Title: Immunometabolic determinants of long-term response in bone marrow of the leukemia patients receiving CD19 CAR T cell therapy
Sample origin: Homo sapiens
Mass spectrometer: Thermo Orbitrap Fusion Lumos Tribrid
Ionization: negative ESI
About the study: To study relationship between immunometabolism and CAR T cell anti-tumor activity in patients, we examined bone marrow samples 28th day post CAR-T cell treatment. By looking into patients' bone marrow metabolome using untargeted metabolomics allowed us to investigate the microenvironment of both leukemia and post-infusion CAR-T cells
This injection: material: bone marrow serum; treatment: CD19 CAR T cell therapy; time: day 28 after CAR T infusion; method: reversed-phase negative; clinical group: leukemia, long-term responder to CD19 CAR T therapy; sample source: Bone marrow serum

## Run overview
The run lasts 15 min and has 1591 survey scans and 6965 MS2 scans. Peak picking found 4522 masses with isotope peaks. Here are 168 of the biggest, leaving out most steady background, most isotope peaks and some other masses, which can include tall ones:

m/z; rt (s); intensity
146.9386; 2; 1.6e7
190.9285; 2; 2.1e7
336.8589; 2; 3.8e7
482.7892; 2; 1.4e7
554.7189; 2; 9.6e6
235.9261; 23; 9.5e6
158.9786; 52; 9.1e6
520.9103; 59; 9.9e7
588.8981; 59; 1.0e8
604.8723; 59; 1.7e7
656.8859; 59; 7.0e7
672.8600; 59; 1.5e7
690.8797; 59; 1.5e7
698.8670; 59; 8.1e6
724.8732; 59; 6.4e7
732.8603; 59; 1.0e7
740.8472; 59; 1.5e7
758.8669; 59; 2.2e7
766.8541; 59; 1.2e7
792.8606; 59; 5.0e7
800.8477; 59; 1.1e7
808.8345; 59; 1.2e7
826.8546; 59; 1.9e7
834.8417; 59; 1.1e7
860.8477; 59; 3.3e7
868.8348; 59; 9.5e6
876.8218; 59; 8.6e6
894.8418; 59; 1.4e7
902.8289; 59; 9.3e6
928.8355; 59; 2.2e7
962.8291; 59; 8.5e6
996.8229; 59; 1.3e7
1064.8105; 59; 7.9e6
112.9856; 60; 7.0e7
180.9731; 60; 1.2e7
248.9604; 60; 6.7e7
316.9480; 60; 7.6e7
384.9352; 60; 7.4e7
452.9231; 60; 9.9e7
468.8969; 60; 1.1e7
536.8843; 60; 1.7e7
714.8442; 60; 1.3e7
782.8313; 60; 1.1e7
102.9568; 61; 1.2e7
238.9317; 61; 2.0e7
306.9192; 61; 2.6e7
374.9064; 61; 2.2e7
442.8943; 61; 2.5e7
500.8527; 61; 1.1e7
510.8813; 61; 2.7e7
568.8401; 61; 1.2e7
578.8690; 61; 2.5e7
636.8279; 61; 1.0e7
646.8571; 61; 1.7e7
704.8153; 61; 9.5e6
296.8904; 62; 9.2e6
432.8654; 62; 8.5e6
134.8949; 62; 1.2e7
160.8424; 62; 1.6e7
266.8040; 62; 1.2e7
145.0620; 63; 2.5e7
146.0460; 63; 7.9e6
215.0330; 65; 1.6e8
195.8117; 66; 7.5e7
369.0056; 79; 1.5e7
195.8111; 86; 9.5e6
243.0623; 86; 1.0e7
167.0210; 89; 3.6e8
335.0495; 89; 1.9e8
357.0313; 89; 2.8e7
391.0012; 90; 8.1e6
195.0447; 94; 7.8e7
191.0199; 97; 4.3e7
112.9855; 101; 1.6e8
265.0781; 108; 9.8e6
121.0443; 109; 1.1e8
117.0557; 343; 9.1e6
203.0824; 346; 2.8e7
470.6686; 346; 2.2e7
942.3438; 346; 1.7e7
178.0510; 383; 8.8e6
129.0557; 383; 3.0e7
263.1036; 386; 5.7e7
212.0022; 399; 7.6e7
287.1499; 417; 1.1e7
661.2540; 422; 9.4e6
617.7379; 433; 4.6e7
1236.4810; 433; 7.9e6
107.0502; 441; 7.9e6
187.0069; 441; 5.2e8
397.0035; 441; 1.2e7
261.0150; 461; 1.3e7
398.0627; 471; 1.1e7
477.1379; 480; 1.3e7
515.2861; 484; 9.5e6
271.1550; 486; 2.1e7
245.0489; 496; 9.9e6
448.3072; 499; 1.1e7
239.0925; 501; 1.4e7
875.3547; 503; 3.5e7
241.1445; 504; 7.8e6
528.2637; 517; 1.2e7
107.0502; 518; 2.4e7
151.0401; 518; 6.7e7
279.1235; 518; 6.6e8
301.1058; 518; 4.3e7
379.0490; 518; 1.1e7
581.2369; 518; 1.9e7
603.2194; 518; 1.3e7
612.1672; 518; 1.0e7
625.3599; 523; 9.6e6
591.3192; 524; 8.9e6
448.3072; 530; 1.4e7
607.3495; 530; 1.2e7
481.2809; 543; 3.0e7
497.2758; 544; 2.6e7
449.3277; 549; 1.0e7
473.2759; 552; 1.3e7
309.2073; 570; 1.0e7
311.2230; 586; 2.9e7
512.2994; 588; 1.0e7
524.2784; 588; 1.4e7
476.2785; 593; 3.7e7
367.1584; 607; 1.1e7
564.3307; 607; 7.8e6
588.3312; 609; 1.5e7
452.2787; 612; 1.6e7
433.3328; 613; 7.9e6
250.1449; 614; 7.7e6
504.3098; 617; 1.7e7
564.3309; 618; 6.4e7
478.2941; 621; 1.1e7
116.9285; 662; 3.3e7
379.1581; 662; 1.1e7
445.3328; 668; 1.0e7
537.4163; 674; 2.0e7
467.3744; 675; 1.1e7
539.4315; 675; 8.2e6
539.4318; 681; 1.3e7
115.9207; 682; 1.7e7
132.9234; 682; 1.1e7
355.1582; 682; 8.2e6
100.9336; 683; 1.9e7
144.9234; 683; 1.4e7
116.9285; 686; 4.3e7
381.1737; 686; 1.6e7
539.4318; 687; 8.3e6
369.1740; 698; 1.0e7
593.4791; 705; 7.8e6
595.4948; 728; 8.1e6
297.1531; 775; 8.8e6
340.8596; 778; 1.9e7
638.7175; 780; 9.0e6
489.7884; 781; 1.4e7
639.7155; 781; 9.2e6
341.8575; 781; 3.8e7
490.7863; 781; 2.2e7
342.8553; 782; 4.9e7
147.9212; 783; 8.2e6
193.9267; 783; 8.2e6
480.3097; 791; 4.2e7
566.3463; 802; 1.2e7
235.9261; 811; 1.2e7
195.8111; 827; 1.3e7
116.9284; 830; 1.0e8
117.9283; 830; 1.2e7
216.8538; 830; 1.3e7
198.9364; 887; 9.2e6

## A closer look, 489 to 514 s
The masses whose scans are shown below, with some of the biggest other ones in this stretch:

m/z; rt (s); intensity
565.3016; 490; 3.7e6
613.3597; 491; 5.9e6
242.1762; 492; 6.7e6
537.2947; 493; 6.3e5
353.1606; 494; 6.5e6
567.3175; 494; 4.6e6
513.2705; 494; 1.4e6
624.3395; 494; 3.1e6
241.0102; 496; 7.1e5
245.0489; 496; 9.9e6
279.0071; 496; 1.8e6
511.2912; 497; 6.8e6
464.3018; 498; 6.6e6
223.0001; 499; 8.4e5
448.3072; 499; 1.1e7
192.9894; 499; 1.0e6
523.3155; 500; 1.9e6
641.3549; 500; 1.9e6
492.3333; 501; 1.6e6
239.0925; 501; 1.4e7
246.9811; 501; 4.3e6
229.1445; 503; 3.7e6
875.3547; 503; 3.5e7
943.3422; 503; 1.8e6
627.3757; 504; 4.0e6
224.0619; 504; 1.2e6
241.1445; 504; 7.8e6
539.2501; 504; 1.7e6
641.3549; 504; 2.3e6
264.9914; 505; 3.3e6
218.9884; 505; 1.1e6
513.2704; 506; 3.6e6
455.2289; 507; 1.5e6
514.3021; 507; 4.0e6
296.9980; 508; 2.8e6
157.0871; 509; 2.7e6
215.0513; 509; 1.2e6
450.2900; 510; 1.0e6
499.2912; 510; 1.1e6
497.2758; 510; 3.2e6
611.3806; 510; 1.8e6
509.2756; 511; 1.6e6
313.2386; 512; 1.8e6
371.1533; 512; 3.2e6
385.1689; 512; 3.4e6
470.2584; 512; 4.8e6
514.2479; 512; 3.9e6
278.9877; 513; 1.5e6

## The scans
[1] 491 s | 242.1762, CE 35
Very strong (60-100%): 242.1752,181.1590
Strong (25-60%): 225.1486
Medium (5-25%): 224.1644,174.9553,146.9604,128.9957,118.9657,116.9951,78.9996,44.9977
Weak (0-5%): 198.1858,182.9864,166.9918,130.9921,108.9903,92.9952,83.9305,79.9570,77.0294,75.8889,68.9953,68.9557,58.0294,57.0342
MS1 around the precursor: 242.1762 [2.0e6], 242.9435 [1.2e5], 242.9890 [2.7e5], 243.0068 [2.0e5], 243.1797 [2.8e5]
Ion C13H24NO3-, likely [M-H]- of C13H25NO3; structure open. Estimated probability 0.99. Class: Fatty Acyls.
Peak assignments: 242.1752 C13H24NO3- precursor; 225.1486 C13H21O3-; 224.1644 C13H22NO2-; 198.1858 C12H24NO-; 181.1590 C12H21O-; 58.0294 C2H4NO-; 44.9977 CHO2-
Ranked candidates for C13H25NO3 [M-H]-: 13-amino-13-oxotridecanoic acid, NC(=O)CCCCCCCCCCCC(=O)O (in silico): 0.16; none of these: 0.84

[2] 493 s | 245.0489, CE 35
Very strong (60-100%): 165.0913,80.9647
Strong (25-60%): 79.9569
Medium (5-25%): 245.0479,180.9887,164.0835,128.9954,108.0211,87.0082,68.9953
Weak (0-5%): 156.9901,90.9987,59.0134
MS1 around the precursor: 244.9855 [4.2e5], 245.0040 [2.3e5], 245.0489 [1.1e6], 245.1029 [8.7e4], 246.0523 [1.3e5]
The ion is C10H13O5S-. Estimated probability 1.00.
Peak assignments: 245.0479 C10H13O5S- precursor; 165.0913 C10H13O2-; 164.0835 C10H12O2-•; 108.0211 C6H4O2-•; 87.0082 C3H3O3-; 80.9647 HO3S-

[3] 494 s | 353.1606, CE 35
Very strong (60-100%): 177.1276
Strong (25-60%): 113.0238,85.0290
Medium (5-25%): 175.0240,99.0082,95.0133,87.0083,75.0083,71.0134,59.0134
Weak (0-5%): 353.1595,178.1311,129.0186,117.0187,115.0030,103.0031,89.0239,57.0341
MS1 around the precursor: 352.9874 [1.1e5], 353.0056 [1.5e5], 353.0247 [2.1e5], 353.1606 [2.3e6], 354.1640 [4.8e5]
Ion C18H25O7-, likely [M-H]- of C18H26O7; structure open. Estimated probability 0.98.
Peak assignments: 353.1595 C18H25O7- precursor; 177.1276 C12H17O-; 175.0240 C6H7O6-; 117.0187 C4H5O4-; 113.0238 C5H5O3-; 99.0082 C4H3O3-; 95.0133 C5H3O2-; 87.0083 C3H3O3-; 85.0290 C4H5O2-; 75.0083 C2H3O3-; 71.0134 C3H3O2-; 59.0134 C2H3O2-; 57.0341 C3H5O-
Ranked candidates for C18H26O7 [M-H]-: Propofol .beta.-Glucuronide, CC(C)c1cccc(C(C)C)c1OC1OC(C(=O)O)C(O)C(O)C1O: 0.50; CCCCCCc1ccc(OC2OC(C(=O)O)C(O)C(O)C2O)cc1 (in silico): 0.03; none of these: 0.47

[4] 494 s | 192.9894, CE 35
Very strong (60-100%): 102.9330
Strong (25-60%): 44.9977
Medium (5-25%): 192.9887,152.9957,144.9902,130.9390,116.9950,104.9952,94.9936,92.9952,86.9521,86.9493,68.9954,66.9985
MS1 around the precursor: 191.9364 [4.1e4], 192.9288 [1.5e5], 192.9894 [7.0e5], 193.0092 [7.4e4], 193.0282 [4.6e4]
Tentative composition C5F7-. Another ion of the same compound would help confirm this. Much of the strong signal is not assigned to this ion.

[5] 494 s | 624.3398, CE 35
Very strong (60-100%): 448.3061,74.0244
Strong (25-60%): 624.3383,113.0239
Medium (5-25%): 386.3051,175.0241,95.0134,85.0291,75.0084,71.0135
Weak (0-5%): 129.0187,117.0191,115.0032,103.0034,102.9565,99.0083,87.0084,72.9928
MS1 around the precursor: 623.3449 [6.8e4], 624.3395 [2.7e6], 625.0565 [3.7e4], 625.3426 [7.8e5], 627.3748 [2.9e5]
Ion C32H50NO11-, likely [M-H]- of C32H51NO11; structure open. Estimated probability 0.99.
Peak assignments: 624.3383 C32H50NO11- precursor; 386.3051 C25H40NO2-; 175.0241 C6H7O6-; 113.0239 C5H5O3-; 99.0083 C4H3O3-; 95.0134 C5H3O2-; 85.0291 C4H5O2-; 75.0084 C2H3O3-; 74.0244 C2H4NO2-; 71.0135 C3H3O2-
Ranked candidates for C32H51NO11 [M-H]-: Glycochenodeoxycholic acid 3-glucuronide, CC(CCC(=O)NCC(=O)O)C1CCC2C3C(O)CC4CC(OC5OC(C(=O)O)C(O)C(O)C5O)CCC4(C)C3CCC12C: 0.18; CC(CCC(=O)NCC(=O)O)C1CCC2C3CCC4CC(OC5OC(C(=O)O)C(O)C(O)C5O)CCC4(C)C3CC(O)C12C (in silico): 0.04; none of these: 0.78

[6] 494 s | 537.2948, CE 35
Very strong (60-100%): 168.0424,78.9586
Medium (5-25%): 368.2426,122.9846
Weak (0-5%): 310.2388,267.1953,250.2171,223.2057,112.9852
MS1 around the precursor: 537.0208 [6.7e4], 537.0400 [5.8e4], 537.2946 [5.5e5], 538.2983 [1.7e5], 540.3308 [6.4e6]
Tentative formulas, best first: C24H46N2O9P- 0.37.

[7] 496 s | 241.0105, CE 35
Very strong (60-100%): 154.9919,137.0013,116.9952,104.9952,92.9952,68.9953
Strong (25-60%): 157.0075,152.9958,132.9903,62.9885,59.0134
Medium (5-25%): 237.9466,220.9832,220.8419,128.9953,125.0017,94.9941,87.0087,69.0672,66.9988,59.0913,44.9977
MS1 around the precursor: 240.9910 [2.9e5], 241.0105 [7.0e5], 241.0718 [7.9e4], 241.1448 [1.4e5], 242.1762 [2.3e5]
The ion is C6H4F7O2-. Estimated probability 1.00.
Peak assignments: 157.0075 C5H2F5-; 154.9919 C5F5-; 152.9958 C5HF4O-; 137.0013 C5HF4-; 132.9903 C2HF4O2-; 116.9952 C5F3-; 104.9952 C4F3-; 92.9952 C3F3-; 68.9953 CF3-; 62.9885 CFO2-; 59.0134 C2H3O2-; 44.9977 CHO2-

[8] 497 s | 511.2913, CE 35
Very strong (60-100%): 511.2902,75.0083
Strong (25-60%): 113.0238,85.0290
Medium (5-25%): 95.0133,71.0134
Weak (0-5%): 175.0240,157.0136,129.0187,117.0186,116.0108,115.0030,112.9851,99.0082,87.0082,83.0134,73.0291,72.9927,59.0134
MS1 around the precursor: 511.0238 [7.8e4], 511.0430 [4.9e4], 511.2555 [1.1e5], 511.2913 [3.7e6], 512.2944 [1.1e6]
Ion C27H43O9-, likely [M-H]- of C27H44O9; structure open. Estimated probability 0.99.
Peak assignments: 511.2902 C27H43O9- precursor; 113.0238 C5H5O3-; 99.0082 C4H3O3-; 95.0133 C5H3O2-; 87.0082 C3H3O3-; 85.0290 C4H5O2-; 75.0083 C2H3O3-; 72.9927 C2HO3-; 71.0134 C3H3O2-; 59.0134 C2H3O2-
Ranked candidates for C27H44O9 [M-H]-: CC12CCC(O)CC1CCC1C2CCC2(C)C(C(CO)OC3OC(C(=O)O)C(O)C(O)C3O)CCC12: 0.18; Pregnanetriol 3a-O-b-glucuronide, CC(O)C1(O)CCC2C3CCC4CC(OC5OC(C(=O)O)C(O)C(O)C5O)CCC4(C)C3CCC21C: 0.09; CC(O)C1CCC2C3CC(OC4OC(C(=O)O)C(O)C(O)C4O)C4CC(O)CCC4(C)C3CCC12C: 0.07; CC(O)C1CCC2C3CC(O)C4CC(OC5OC(C(=O)O)C(O)C(O)C5O)CCC4(C)C3CCC12C: 0.06; CC(OC1OC(C(=O)O)C(O)C(O)C1O)C1CCC2C3CC(O)C4CC(O)CCC4(C)C3CCC12C: 0.03; none of these: 0.57

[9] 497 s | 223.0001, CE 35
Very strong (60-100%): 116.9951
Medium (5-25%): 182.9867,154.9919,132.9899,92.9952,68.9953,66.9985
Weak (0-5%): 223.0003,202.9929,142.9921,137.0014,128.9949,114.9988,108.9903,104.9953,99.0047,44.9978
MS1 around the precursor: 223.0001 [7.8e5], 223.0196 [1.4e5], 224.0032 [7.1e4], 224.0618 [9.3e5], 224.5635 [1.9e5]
Ion C6H2F7O-, likely [M-H]- of C6H3F7O; structure open. Estimated probability 0.92.
Peak assignments: 223.0003 C6H2F7O- precursor; 154.9919 C5F5-; 116.9951 C5F3-; 92.9952 C3F3-; 68.9953 CF3-; 66.9985 C4F-

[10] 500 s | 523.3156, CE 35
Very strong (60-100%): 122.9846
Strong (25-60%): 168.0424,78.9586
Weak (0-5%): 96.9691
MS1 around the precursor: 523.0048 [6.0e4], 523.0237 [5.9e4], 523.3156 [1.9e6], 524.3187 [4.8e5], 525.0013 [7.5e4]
[M+HCOO]- of SM 18:1;O2, C23H47N2O6P. Estimated probability 0.91.
Peak assignments: 168.0424 C4H11NO4P-; 122.9846 C2H4O4P-; 78.9586 O3P-

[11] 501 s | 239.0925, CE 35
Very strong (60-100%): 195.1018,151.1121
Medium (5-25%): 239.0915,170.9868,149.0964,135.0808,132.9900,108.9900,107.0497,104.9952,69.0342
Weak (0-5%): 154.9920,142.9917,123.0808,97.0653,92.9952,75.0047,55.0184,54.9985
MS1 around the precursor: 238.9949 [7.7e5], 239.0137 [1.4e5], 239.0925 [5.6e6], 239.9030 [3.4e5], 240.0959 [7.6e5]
Ion C12H15O5-, likely [M-H]- of C12H16O5; structure open. Estimated probability 1.00.
Peak assignments: 239.0915 C12H15O5- precursor; 195.1018 C11H15O3-; 151.1121 C10H15O-; 149.0964 C10H13O-; 135.0808 C9H11O-; 107.0497 C7H7O-; 69.0342 C4H5O-
Ranked candidates for C12H16O5 [M-H]-: CMPF, CCCc1oc(CCC(=O)O)c(C(=O)O)c1C: 0.14; none of these: 0.86

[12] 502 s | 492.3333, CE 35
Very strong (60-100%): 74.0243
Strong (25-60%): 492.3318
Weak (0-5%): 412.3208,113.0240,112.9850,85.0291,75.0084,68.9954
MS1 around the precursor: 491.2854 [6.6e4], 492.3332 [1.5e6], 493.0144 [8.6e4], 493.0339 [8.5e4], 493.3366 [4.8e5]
Tentative composition C28H46NO6-. Estimated probability 0.72.
Peak assignments: 492.3318 C28H46NO6- precursor; 74.0243 C2H4NO2-
Ranked candidates for C28H47NO6 [M-H]-: CCC1C(O)C2C3CCC(C(C)CCC(=O)NCC(=O)O)C3(C)CC(O)C2C2(C)CCC(O)CC12: 0.34; CC(CC(C)C1CCC2C3C(O)C(C)C4CC(O)CCC4(C)C3CC(O)C12C)C(=O)NCC(=O)O: 0.05; none of these: 0.61

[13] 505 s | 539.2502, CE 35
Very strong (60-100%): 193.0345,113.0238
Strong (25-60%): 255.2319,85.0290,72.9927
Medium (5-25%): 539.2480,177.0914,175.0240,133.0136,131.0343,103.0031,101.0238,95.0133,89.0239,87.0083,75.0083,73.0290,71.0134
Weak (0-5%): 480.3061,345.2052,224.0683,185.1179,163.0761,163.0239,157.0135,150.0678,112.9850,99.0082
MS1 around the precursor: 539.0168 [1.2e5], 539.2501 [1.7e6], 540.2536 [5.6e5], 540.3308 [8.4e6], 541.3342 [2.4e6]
Ion C27H39O11-, likely [M-H]- of C27H40O11; structure open. Estimated probability 0.94.
Peak assignments: 539.2480 C27H39O11- precursor; 255.2319 C16H31O2-; 193.0345 C6H9O7-; 177.0914 C11H13O2-; 175.0240 C6H7O6-; 163.0239 C5H7O6-; 157.0135 C6H5O5-; 133.0136 C4H5O5-; 131.0343 C5H7O4-; 113.0238 C5H5O3-; 103.0031 C3H3O4-; 101.0238 C4H5O3-; 99.0082 C4H3O3-; 95.0133 C5H3O2-; 89.0239 C3H5O3-; 87.0083 C3H3O3-; 85.0290 C4H5O2-; 75.0083 C2H3O3-; 73.0290 C3H5O2-; 72.9927 C2HO3-; 71.0134 C3H3O2-

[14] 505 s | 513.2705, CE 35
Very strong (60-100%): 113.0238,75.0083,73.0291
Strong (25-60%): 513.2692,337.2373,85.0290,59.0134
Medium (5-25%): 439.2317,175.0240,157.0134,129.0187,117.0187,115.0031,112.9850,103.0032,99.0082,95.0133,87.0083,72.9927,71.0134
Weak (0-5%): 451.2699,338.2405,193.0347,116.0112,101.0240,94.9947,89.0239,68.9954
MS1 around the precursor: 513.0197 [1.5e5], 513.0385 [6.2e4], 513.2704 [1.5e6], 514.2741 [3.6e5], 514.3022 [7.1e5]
Ion C26H41O10-, likely [M-H]- of C26H42O10; structure open. Estimated probability 0.99.
Peak assignments: 513.2692 C26H41O10- precursor; 439.2317 C23H35O8-; 337.2373 C20H33O4-; 175.0240 C6H7O6-; 157.0134 C6H5O5-; 129.0187 C5H5O4-; 117.0187 C4H5O4-; 115.0031 C4H3O4-; 113.0238 C5H5O3-; 103.0032 C3H3O4-; 99.0082 C4H3O3-; 95.0133 C5H3O2-; 87.0083 C3H3O3-; 85.0290 C4H5O2-; 75.0083 C2H3O3-; 73.0291 C3H5O2-; 72.9927 C2HO3-; 71.0134 C3H3O2-; 59.0134 C2H3O2-

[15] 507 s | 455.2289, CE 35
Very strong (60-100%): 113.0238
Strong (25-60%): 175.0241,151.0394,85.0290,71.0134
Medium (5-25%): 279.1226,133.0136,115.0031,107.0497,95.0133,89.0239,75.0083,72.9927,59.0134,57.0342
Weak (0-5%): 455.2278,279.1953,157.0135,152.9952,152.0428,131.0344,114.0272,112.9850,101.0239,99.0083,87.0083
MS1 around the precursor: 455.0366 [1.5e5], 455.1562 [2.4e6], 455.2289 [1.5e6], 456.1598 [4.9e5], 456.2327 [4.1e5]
Ion C23H35O9-, likely [M-H]- of C23H36O9; structure open. Estimated probability 0.97.
Peak assignments: 455.2278 C23H35O9- precursor; 279.1226 C15H19O5-; 175.0241 C6H7O6-; 151.0394 C8H7O3-; 133.0136 C4H5O5-; 115.0031 C4H3O4-; 113.0238 C5H5O3-; 107.0497 C7H7O-; 95.0133 C5H3O2-; 89.0239 C3H5O3-; 87.0083 C3H3O3-; 85.0290 C4H5O2-; 75.0083 C2H3O3-; 72.9927 C2HO3-; 71.0134 C3H3O2-; 59.0134 C2H3O2-; 57.0342 C3H5O-

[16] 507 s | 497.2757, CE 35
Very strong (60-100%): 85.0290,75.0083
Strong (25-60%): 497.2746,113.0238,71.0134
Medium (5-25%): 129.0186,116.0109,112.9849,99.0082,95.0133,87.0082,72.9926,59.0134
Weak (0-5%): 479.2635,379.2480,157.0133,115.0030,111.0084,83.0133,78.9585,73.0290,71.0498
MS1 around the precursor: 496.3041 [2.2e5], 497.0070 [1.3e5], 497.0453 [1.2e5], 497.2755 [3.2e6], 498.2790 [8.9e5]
Ion C26H41O9-, likely [M-H]- of C26H42O9; structure open. Estimated probability 0.95.
Peak assignments: 497.2746 C26H41O9- precursor; 129.0186 C5H5O4-; 113.0238 C5H5O3-; 99.0082 C4H3O3-; 95.0133 C5H3O2-; 87.0082 C3H3O3-; 85.0290 C4H5O2-; 75.0083 C2H3O3-; 72.9926 C2HO3-; 71.0134 C3H3O2-; 59.0134 C2H3O2-

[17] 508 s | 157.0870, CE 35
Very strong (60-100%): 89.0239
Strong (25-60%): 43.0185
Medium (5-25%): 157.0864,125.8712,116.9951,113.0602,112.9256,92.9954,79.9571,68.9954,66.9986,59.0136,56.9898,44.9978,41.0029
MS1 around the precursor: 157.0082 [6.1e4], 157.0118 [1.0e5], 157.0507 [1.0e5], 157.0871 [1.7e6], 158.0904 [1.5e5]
Ion C8H13O3-, likely [M-H]- of C8H14O3; structure open. Estimated probability 0.98.
Peak assignments: 157.0864 C8H13O3- precursor; 113.0602 C6H9O2-; 89.0239 C3H5O3-; 59.0136 C2H3O2-; 44.9978 CHO2-; 43.0185 C2H3O-; 41.0029 C2HO-

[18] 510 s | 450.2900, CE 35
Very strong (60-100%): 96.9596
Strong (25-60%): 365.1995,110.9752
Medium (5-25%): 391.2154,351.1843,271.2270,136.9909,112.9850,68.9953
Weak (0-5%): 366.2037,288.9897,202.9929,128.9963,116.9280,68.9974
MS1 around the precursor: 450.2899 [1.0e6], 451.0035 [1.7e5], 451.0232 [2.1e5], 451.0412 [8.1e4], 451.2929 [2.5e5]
Tentative formulas, best first: C22H44NO6S- 0.29. Losses from the precursor: C3H9N to 391.2154.

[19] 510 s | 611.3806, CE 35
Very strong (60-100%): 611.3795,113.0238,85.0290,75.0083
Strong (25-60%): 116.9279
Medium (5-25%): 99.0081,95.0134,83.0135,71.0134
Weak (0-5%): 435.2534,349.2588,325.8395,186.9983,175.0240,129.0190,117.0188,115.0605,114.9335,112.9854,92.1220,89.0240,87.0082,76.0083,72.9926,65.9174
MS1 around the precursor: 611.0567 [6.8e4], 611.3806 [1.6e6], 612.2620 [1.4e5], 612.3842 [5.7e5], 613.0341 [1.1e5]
Ion C33H55O10-, likely [M-H]- of C33H56O10; structure open. Estimated probability 0.95.
Peak assignments: 611.3795 C33H55O10- precursor; 129.0190 C5H5O4-; 113.0238 C5H5O3-; 99.0081 C4H3O3-; 95.0134 C5H3O2-; 89.0240 C3H5O3-; 85.0290 C4H5O2-; 83.0135 C4H3O2-; 75.0083 C2H3O3-; 71.0134 C3H3O2-
Ranked candidates for C33H56O10 [M-H]-: cholestane-3,7,12,25-tetrol-3-glucuronide, CC(CCCC(C)(C)O)C1CCC2C3C(O)CC4CC(OC5OC(C(=O)O)C(O)C(O)C5O)CCC4(C)C3CC(O)C12C: 0.16; none of these: 0.84

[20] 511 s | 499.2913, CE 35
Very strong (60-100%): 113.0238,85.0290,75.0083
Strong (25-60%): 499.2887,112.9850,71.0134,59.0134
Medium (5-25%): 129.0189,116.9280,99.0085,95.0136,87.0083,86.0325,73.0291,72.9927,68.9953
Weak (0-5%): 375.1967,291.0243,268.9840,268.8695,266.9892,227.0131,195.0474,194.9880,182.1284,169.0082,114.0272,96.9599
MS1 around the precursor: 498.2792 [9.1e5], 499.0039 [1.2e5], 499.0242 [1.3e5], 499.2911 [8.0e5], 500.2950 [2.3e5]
The ion is C26H43O9-. Estimated probability 0.95.
Peak assignments: 499.2887 C26H43O9- precursor; 129.0189 C5H5O4-; 113.0238 C5H5O3-; 99.0085 C4H3O3-; 95.0136 C5H3O2-; 87.0083 C3H3O3-; 85.0290 C4H5O2-; 75.0083 C2H3O3-; 73.0291 C3H5O2-; 72.9927 C2HO3-; 71.0134 C3H3O2-; 59.0134 C2H3O2-

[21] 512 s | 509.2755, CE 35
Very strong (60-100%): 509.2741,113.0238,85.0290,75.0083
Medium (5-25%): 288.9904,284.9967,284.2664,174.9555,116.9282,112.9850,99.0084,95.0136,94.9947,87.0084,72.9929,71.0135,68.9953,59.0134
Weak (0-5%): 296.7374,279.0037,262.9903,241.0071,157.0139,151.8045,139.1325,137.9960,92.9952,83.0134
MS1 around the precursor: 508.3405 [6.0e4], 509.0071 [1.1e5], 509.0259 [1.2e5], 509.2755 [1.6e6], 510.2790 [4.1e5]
Ion C27H41O9-, likely [M-H]- of C27H42O9; structure open. Estimated probability 0.92.
Peak assignments: 509.2741 C27H41O9- precursor; 157.0139 C6H5O5-; 113.0238 C5H5O3-; 99.0084 C4H3O3-; 95.0136 C5H3O2-; 87.0084 C3H3O3-; 85.0290 C4H5O2-; 83.0134 C4H3O2-; 75.0083 C2H3O3-; 72.9929 C2HO3-; 71.0135 C3H3O2-; 59.0134 C2H3O2-

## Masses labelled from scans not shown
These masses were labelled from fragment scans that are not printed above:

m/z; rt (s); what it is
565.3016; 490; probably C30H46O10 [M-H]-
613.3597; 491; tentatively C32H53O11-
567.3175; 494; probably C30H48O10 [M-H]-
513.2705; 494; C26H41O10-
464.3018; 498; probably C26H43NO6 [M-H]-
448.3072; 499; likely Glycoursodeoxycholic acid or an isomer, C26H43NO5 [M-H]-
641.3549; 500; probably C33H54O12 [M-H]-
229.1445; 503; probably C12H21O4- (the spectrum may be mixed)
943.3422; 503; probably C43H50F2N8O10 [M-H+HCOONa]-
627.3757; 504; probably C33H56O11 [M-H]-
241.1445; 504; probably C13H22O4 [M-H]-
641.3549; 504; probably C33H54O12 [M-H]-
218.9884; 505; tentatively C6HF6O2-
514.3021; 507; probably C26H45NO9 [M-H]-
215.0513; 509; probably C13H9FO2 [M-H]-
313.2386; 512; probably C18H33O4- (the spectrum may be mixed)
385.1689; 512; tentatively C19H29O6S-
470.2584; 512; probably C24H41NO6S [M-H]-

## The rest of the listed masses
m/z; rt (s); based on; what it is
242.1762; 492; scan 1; probably C13H25NO3 [M-H]-
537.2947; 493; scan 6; unassigned
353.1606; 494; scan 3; probably C18H26O7 [M-H]-
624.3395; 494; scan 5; probably C32H51NO11 [M-H]-
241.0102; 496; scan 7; C6H4F7O2-
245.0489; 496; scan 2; C10H13O5S-
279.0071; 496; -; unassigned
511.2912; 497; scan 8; probably C27H44O9 [M-H]-
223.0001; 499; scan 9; probably C6H3F7O [M-H]-
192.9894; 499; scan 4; tentatively C5F7- (the spectrum may be mixed)
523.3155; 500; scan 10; SM 18:1;O2, C23H47N2O6P [M+HCOO]-
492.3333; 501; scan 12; tentatively C28H46NO6-
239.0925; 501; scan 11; probably C12H16O5 [M-H]-
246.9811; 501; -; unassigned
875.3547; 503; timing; probably [M-H]- of the molecule that gives 943.3422 (C43H50F2N8O10)
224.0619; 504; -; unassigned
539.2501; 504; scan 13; probably C27H40O11 [M-H]-
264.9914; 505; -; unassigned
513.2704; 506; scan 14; probably C26H42O10 [M-H]-
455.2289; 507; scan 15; probably C23H36O9 [M-H]-
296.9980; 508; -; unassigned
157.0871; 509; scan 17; probably C8H14O3 [M-H]-
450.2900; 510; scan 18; unassigned
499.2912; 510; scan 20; C26H43O9-
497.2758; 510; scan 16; probably C26H42O9 [M-H]-
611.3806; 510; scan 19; probably C33H56O10 [M-H]-
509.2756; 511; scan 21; probably C27H42O9 [M-H]-
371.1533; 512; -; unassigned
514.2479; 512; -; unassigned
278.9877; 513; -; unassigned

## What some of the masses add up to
- At 503 s, 2 masses probably come from one molecule, C43H50F2N8O10: 943.3422 [M-H+HCOONa]- and 875.3547 [M-H]-.